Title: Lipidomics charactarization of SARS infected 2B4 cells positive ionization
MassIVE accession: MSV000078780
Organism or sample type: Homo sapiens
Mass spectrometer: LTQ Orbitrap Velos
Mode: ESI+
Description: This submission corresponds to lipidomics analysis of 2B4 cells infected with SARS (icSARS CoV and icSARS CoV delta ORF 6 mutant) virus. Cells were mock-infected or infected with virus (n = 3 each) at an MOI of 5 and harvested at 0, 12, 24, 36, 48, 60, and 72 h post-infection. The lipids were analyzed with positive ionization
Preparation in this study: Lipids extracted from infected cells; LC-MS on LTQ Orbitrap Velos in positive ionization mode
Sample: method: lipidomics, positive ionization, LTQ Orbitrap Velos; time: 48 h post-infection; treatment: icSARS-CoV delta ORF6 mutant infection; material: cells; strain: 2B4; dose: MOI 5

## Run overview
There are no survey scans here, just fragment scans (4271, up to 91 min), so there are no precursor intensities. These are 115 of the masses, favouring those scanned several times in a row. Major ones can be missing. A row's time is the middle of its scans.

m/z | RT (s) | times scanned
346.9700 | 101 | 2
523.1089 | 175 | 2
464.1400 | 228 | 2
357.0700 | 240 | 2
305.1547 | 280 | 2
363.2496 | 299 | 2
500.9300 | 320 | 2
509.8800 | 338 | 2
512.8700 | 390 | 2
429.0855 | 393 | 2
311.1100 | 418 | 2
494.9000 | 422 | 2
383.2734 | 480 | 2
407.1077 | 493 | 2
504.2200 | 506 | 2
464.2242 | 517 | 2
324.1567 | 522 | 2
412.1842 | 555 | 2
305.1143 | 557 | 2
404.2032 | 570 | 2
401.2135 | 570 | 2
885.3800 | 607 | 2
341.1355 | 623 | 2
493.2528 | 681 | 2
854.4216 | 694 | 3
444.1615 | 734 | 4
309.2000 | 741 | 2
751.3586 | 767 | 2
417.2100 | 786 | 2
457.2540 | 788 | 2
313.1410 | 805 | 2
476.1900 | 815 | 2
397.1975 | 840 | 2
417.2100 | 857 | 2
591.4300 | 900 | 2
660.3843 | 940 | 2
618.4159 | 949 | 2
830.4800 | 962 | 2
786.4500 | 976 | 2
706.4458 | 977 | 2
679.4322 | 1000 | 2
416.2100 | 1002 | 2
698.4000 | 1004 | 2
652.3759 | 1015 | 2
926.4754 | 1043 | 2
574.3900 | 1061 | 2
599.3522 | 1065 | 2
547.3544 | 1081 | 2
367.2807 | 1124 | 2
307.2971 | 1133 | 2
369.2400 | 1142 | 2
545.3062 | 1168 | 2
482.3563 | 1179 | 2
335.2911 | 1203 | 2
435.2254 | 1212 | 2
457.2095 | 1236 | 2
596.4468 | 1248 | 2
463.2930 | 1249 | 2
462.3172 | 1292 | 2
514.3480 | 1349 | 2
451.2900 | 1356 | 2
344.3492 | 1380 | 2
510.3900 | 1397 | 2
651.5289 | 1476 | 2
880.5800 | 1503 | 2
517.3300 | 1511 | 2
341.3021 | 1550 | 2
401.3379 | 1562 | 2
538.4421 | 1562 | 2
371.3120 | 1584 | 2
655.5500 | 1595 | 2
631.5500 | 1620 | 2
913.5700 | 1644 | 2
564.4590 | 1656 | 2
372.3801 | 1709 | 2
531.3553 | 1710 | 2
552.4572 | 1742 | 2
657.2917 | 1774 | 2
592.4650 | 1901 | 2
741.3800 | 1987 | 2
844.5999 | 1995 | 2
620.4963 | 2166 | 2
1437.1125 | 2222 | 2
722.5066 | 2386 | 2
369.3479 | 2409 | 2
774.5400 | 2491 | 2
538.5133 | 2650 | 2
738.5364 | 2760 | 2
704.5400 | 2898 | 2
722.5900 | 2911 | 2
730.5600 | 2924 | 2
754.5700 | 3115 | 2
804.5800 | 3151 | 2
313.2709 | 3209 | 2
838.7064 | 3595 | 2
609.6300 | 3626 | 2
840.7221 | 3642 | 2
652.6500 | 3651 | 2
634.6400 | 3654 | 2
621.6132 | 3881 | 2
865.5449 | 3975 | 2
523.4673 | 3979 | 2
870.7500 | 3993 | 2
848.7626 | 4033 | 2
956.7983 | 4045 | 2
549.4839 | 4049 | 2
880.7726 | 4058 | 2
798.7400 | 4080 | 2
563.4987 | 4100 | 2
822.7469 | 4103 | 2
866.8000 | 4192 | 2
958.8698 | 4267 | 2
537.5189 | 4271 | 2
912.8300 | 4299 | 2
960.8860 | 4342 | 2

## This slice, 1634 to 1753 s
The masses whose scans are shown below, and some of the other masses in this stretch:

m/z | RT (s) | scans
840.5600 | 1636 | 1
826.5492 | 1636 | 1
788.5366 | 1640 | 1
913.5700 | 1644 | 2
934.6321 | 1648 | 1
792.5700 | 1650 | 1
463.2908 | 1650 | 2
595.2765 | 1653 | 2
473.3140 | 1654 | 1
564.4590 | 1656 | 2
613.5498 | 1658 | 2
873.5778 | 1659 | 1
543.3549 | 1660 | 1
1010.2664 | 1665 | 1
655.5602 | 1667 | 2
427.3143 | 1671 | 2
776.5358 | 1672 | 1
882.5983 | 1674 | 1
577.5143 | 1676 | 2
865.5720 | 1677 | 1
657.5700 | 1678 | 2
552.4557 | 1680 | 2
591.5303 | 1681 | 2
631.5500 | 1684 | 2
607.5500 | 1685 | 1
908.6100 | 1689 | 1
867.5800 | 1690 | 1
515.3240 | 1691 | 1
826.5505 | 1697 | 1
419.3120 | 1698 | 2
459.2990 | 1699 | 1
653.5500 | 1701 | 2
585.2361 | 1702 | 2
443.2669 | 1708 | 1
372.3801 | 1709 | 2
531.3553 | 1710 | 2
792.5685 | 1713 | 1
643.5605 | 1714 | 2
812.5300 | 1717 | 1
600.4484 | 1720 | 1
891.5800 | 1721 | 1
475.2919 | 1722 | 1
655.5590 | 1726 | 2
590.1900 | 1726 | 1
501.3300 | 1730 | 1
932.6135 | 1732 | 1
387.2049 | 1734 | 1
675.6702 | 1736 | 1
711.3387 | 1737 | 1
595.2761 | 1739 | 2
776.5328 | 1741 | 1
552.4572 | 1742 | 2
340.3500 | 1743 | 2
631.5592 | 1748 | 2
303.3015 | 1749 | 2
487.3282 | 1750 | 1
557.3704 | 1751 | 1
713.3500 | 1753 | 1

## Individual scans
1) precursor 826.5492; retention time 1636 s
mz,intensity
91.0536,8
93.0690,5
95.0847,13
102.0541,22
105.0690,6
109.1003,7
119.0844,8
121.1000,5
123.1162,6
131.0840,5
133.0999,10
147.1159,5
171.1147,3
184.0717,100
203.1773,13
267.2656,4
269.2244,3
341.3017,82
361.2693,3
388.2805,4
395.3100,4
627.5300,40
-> Ion C45H81NO10P+, likely [M+H]+ of C45H80NO10P; structure open. Class: Glycerophospholipids. A better scan would help confirm this.
Annotated peaks: 91.0536 C7H7+ | 93.0690 C7H9+ | 95.0847 C7H11+ | 102.0541 C4H8NO2+ | 105.0690 C8H9+ | 109.1003 C8H13+ | 119.0844 C9H11+ | 121.1000 C9H13+ | 123.1162 C9H15+ | 131.0840 C10H11+ | 133.0999 C10H13+ | 147.1159 C11H15+ | 184.0717 C5H15NO4P+ | 203.1773 C15H23+ | 341.3017 C21H41O3+ | 627.5300 C41H71O4+ loss of C4H10NO6P
Candidates for C45H80NO10P [M+H]+, with the chance of each: CCCCCC=CCC=CCC=CCC=CCCCC(=O)OC(COC(=O)CCCCCCCCCCCCCCCCC)COP(=O)(O)OCCNCC(=O)O: 0.18 | none of these: 0.82

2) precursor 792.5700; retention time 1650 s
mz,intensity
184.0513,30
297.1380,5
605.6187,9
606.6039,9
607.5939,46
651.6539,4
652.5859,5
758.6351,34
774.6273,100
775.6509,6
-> Tentative composition C42H83NO10P+. Some main peaks are unassigned, so the spectrum may be mixed.

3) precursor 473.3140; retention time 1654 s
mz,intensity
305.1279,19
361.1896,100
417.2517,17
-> Tentative composition C29H46O3P+. Class: Benzene and substituted derivatives.
Annotated peaks: 305.1279 C17H22O3P+ loss of C12H24 | 361.1896 C21H30O3P+ loss of C8H16 | 417.2517 C25H38O3P+ loss of C4H8

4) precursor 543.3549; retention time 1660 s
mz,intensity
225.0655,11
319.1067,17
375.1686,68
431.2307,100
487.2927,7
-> Ion C33H52O4P+, likely [M+H]+ of C33H51O4P; structure open.
Annotated peaks: 225.0655 C11H14O3P+ | 319.1067 C17H20O4P+ | 375.1686 C21H28O4P+ loss of C12H24 | 431.2307 C25H36O4P+ loss of C8H16 | 487.2927 C29H44O4P+ loss of C4H8

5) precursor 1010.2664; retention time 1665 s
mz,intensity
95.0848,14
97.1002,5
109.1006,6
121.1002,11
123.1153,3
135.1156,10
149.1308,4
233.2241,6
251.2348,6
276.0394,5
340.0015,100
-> Small ions: 135.1156 C10H15+, 121.1002 C9H13+, 109.1006 C8H13+, 95.0848 C7H11+.

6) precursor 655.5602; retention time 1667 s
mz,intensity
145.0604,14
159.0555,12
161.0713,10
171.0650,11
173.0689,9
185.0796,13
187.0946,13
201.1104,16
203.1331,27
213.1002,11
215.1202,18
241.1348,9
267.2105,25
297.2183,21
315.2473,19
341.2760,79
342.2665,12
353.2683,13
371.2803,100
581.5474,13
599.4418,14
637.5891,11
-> Ion formula C43H75O4+; adduct and structure open. A better scan would help confirm this.

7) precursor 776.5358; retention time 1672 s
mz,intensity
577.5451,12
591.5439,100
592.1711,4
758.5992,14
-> Tentative composition C41H79NO10P+. A better scan would help confirm this.
Annotated peaks: 591.5439 C35H76O4P+ loss of C6H3NO6

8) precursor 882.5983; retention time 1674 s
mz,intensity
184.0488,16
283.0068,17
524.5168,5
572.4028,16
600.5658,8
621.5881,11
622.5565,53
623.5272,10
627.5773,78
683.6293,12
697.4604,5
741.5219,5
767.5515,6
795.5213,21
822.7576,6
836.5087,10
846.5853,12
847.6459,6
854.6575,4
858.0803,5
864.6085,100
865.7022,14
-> Tentative composition C45H89NO13P+. This ion alone may not settle the call.
Annotated peaks: 283.0068 C11H7O9+ | 572.4028 C31H59NO6P+ | 600.5658 C40H74NO2+ | 627.5773 C39H80O3P+ | 697.4604 C35H70O11P+ loss of C10H19NO2 | 741.5219 C38H78O11P+ loss of C7H11NO2 | 767.5515 C44H80O8P+

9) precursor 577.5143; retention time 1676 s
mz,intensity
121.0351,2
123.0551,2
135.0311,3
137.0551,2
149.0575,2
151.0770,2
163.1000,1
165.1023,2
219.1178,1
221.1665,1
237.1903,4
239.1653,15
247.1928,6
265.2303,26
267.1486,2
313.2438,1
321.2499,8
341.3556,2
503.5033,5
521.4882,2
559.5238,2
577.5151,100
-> Ion formula C37H69O4+; adduct and structure open. A better scan would help confirm this.

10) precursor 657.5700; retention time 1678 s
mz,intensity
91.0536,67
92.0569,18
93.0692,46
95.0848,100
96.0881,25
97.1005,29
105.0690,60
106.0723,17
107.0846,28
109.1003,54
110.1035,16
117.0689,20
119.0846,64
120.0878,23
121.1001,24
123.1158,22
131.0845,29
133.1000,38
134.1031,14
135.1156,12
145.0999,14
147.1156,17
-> Small ions: 147.1156 C11H15+, 145.0999 C11H13+, 135.1156 C10H15+, 133.1000 C10H13+, 131.0845 C10H11+, 123.1158 C9H15+, 121.1001 C9H13+, 119.0846 C9H11+, 117.0689 C9H9+, 109.1003 C8H13+, 107.0846 C8H11+, 105.0690 C8H9+, 97.1005 C7H13+, 95.0848 C7H11+, 93.0692 C7H9+, 91.0536 C7H7+. Possible markers: 91.0536 (benzyl or tropylium). Tentative formulas, best first: C38H77N2O6+, score 0.11.

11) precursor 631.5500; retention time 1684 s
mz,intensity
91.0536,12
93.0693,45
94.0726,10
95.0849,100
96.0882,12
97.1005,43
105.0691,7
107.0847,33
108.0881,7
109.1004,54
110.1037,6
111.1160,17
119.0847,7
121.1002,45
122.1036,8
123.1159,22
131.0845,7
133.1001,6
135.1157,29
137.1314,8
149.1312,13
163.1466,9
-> Small ions: 163.1466 C12H19+, 149.1312 C11H17+, 137.1314 C10H17+, 135.1157 C10H15+, 133.1001 C10H13+, 131.0845 C10H11+, 123.1159 C9H15+, 121.1002 C9H13+, 119.0847 C9H11+, 111.1160 C8H15+, 109.1004 C8H13+, 107.0847 C8H11+, 105.0691 C8H9+, 97.1005 C7H13+, 95.0849 C7H11+, 93.0693 C7H9+, 91.0536 C7H7+. Tentative formulas, best first: C43H71N2O+, score 0.36.

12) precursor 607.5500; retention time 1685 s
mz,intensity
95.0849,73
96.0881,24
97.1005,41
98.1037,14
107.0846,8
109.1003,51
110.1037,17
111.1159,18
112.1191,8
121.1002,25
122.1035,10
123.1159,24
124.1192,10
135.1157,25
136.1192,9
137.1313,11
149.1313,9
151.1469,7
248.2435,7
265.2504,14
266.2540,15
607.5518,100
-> Small ions: 151.1469 C11H19+, 149.1313 C11H17+, 137.1313 C10H17+, 135.1157 C10H15+, 123.1159 C9H15+, 121.1002 C9H13+, 111.1159 C8H15+, 109.1003 C8H13+, 107.0846 C8H11+, 97.1005 C7H13+, 95.0849 C7H11+. Tentative formulas, best first: C41H71N2O+, score 0.15.

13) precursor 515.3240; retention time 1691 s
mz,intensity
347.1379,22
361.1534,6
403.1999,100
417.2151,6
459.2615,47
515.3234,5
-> Ion C31H48O4P+, likely [M+H]+ of C31H47O4P; structure open.
Annotated peaks: 347.1379 C19H24O4P+ loss of C12H24 | 361.1534 C20H26O4P+ loss of C11H22 | 403.1999 C23H32O4P+ loss of C8H16 | 417.2151 C24H34O4P+ loss of C7H14 | 459.2615 C27H40O4P+ loss of C4H8 | 515.3234 precursor

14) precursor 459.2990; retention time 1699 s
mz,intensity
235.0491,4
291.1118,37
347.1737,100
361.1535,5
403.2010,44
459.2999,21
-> Ion C28H44O3P+, likely [M+H]+ of C28H43O3P; structure open. Class: Benzene and substituted derivatives.
Annotated peaks: 291.1118 C16H20O3P+ loss of C12H24 | 347.1737 C20H28O3P+ loss of C8H16 | 459.2999 precursor
Candidates for C28H43O3P [M+H]+, with the chance of each: bis(2,4-ditert-butylphenyl) hydrogen phosphite, CC(C)(C)c1ccc(OP(O)Oc2ccc(C(C)(C)C)cc2C(C)(C)C)c(C(C)(C)C)c1: 0.24 | CC(C)(C)CC(C)(C)c1ccc(OP(O)Oc2ccc(C(C)(C)CC(C)(C)C)cc2)cc1: 0.05 | bis(3,4-ditert-butylphenyl) hydrogen phosphite, CC(C)(C)c1ccc(OP(O)Oc2ccc(C(C)(C)C)c(C(C)(C)C)c2)cc1C(C)(C)C: 0.05 | bis(4-tert-butylphenyl) 2-ethylhexyl phosphite, CCCCC(CC)COP(Oc1ccc(C(C)(C)C)cc1)Oc1ccc(C(C)(C)C)cc1: 0.04 | bis(2,6-ditert-butylphenyl) hydrogen phosphite, CC(C)(C)c1cccc(C(C)(C)C)c1OP(O)Oc1c(C(C)(C)C)cccc1C(C)(C)C: 0.04 | none of these: 0.58

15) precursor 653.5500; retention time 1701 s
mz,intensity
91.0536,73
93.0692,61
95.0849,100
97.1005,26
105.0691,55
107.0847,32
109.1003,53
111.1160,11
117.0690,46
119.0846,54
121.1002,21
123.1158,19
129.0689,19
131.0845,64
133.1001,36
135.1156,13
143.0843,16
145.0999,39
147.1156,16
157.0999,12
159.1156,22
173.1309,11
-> Small ions: 173.1309 C13H17+, 159.1156 C12H15+, 157.0999 C12H13+, 147.1156 C11H15+, 145.0999 C11H13+, 143.0843 C11H11+, 135.1156 C10H15+, 133.1001 C10H13+, 131.0845 C10H11+, 129.0689 C10H9+, 123.1158 C9H15+, 121.1002 C9H13+, 119.0846 C9H11+, 117.0690 C9H9+, 111.1160 C8H15+, 109.1003 C8H13+, 107.0847 C8H11+, 105.0691 C8H9+, 97.1005 C7H13+, 95.0849 C7H11+, 93.0692 C7H9+, 91.0536 C7H7+. Possible markers: 91.0536 (benzyl or tropylium).

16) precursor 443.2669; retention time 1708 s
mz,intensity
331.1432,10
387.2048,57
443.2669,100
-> Tentative composition C27H40O3P+. Class: Benzene and substituted derivatives.
Annotated peaks: 331.1432 C19H24O3P+ loss of C8H16 | 387.2048 C23H32O3P+ loss of C4H8 | 443.2669 precursor

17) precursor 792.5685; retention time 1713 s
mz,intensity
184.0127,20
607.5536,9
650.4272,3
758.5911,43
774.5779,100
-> Tentative composition C42H83NO10P+. A better scan would help confirm this. Some main peaks are unassigned, so the spectrum may be mixed.

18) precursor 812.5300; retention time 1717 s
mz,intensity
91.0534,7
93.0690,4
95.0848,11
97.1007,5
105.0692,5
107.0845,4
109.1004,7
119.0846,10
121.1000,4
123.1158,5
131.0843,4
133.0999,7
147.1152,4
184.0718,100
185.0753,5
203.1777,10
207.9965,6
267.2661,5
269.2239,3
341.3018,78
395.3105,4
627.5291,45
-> Small ions: 133.0999 C10H13+, 119.0846 C9H11+, 109.1004 C8H13+, 105.0692 C8H9+, 95.0848 C7H11+, 91.0534 C7H7+.

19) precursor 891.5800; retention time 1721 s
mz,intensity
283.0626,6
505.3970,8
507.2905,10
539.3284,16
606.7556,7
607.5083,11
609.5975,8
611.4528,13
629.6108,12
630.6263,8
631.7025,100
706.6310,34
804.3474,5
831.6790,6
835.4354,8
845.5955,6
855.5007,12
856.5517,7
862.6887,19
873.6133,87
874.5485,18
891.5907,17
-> Tentative composition C47H86O13P+. What was isolated is the M+2 isotope of that ion.

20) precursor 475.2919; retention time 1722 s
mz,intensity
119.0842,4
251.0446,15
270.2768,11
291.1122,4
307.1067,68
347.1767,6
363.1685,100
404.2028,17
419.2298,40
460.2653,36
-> Ion C28H44O4P+, likely [M+H]+ of C28H43O4P; structure open.
Annotated peaks: 251.0446 C12H12O4P+ | 307.1067 C16H20O4P+ loss of C12H24 | 363.1685 C20H28O4P+ loss of C8H16 | 419.2298 C24H36O4P+ loss of C4H8
Candidates for C28H43O4P [M+H]+, with the chance of each: bis(2,4-ditert-butylphenyl) hydrogen phosphate, CC(C)(C)c1ccc(OP(=O)(O)Oc2ccc(C(C)(C)C)cc2C(C)(C)C)c(C(C)(C)C)c1: 0.35 | bis(3,5-ditert-butyl-4-hydroxyphenyl)phosphinic acid, CC(C)(C)c1cc(P(=O)(O)c2cc(C(C)(C)C)c(O)c(C(C)(C)C)c2)cc(C(C)(C)C)c1O: 0.06 | CC(C)(C)c1cc(-c2cc(C(C)(C)C)cc(C(C)(C)C)c2OP(O)O)c(O)c(C(C)(C)C)c1: 0.05 | bis(3,5-ditert-butylphenyl) hydrogen phosphate, CC(C)(C)c1cc(OP(=O)(O)Oc2cc(C(C)(C)C)cc(C(C)(C)C)c2)cc(C(C)(C)C)c1: 0.05 | CC(C)(C)c1cc(OPOc2cc(C(C)(C)C)c(O)c(C(C)(C)C)c2)cc(C(C)(C)C)c1O (in silico): 0.04 | none of these: 0.45

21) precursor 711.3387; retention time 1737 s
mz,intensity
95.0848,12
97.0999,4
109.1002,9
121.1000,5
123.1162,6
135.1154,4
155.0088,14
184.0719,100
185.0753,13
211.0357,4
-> Small ions: 123.1162 C9H15+, 109.1002 C8H13+, 95.0848 C7H11+.

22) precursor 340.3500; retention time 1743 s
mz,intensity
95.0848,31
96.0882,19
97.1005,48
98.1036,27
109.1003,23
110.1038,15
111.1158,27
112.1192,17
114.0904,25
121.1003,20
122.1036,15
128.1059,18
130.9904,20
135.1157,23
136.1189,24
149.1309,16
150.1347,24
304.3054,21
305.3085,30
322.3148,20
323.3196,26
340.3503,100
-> Small ions: 135.1157 C10H15+, 128.1059 C7H14NO+, 121.1003 C9H13+, 114.0904 C6H12NO+, 111.1158 C8H15+, 109.1003 C8H13+, 97.1005 C7H13+, 95.0848 C7H11+.

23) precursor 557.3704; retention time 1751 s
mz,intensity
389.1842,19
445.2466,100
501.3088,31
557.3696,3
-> Neutral losses: C4H8 to 501.3088. Tentative formulas, best first: C34H54O4P+, score 0.46.

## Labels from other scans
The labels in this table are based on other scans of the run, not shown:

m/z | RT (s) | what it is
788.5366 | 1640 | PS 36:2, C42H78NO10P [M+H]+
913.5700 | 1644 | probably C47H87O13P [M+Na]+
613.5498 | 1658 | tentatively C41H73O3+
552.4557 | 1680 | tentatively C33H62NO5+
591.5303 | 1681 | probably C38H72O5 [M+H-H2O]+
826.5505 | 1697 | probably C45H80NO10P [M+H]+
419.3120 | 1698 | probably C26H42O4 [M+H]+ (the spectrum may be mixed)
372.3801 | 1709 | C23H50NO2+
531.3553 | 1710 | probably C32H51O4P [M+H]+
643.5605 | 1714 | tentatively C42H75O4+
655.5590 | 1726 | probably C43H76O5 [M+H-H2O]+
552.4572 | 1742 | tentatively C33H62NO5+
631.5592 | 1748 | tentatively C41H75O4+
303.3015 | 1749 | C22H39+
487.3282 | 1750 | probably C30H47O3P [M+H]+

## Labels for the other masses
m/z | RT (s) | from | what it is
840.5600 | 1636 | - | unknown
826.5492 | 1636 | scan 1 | probably C45H80NO10P [M+H]+
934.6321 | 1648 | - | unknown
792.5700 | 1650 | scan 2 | tentatively C42H83NO10P+ (the spectrum may be mixed)
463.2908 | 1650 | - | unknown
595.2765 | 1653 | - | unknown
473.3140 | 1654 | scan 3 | tentatively C29H46O3P+
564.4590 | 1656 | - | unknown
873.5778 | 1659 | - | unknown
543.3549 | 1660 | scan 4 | probably C33H51O4P [M+H]+
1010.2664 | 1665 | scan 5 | unknown
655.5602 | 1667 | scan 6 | probably C43H75O4+
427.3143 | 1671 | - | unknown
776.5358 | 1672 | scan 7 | tentatively C41H79NO10P+
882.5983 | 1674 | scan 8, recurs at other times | tentatively C45H89NO13P+ (perhaps background, or a peak's tail)
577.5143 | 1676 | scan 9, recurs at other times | probably C37H69O4+ (perhaps background, or a peak's tail)
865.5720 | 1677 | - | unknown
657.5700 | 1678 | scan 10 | unknown
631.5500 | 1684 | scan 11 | unknown
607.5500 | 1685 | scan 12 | unknown
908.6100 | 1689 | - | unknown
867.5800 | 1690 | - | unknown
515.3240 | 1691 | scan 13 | probably C31H47O4P [M+H]+
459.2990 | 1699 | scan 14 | probably C28H43O3P [M+H]+
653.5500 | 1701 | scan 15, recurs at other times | unknown (perhaps background, or a peak's tail)
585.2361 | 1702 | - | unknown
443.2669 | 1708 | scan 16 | tentatively C27H40O3P+
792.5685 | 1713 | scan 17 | tentatively C42H83NO10P+ (the spectrum may be mixed)
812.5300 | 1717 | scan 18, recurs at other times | unknown (perhaps background, or a peak's tail)
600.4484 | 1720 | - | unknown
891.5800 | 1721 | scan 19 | perhaps an isotope peak of C47H86O13P+
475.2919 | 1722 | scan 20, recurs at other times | probably C28H43O4P [M+H]+ (perhaps background, or a peak's tail)
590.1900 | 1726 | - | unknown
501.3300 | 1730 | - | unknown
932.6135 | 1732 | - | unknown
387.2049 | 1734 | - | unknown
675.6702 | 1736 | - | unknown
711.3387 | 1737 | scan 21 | unknown
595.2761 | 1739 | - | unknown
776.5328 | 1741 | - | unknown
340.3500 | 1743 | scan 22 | unknown
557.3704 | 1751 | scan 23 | unknown
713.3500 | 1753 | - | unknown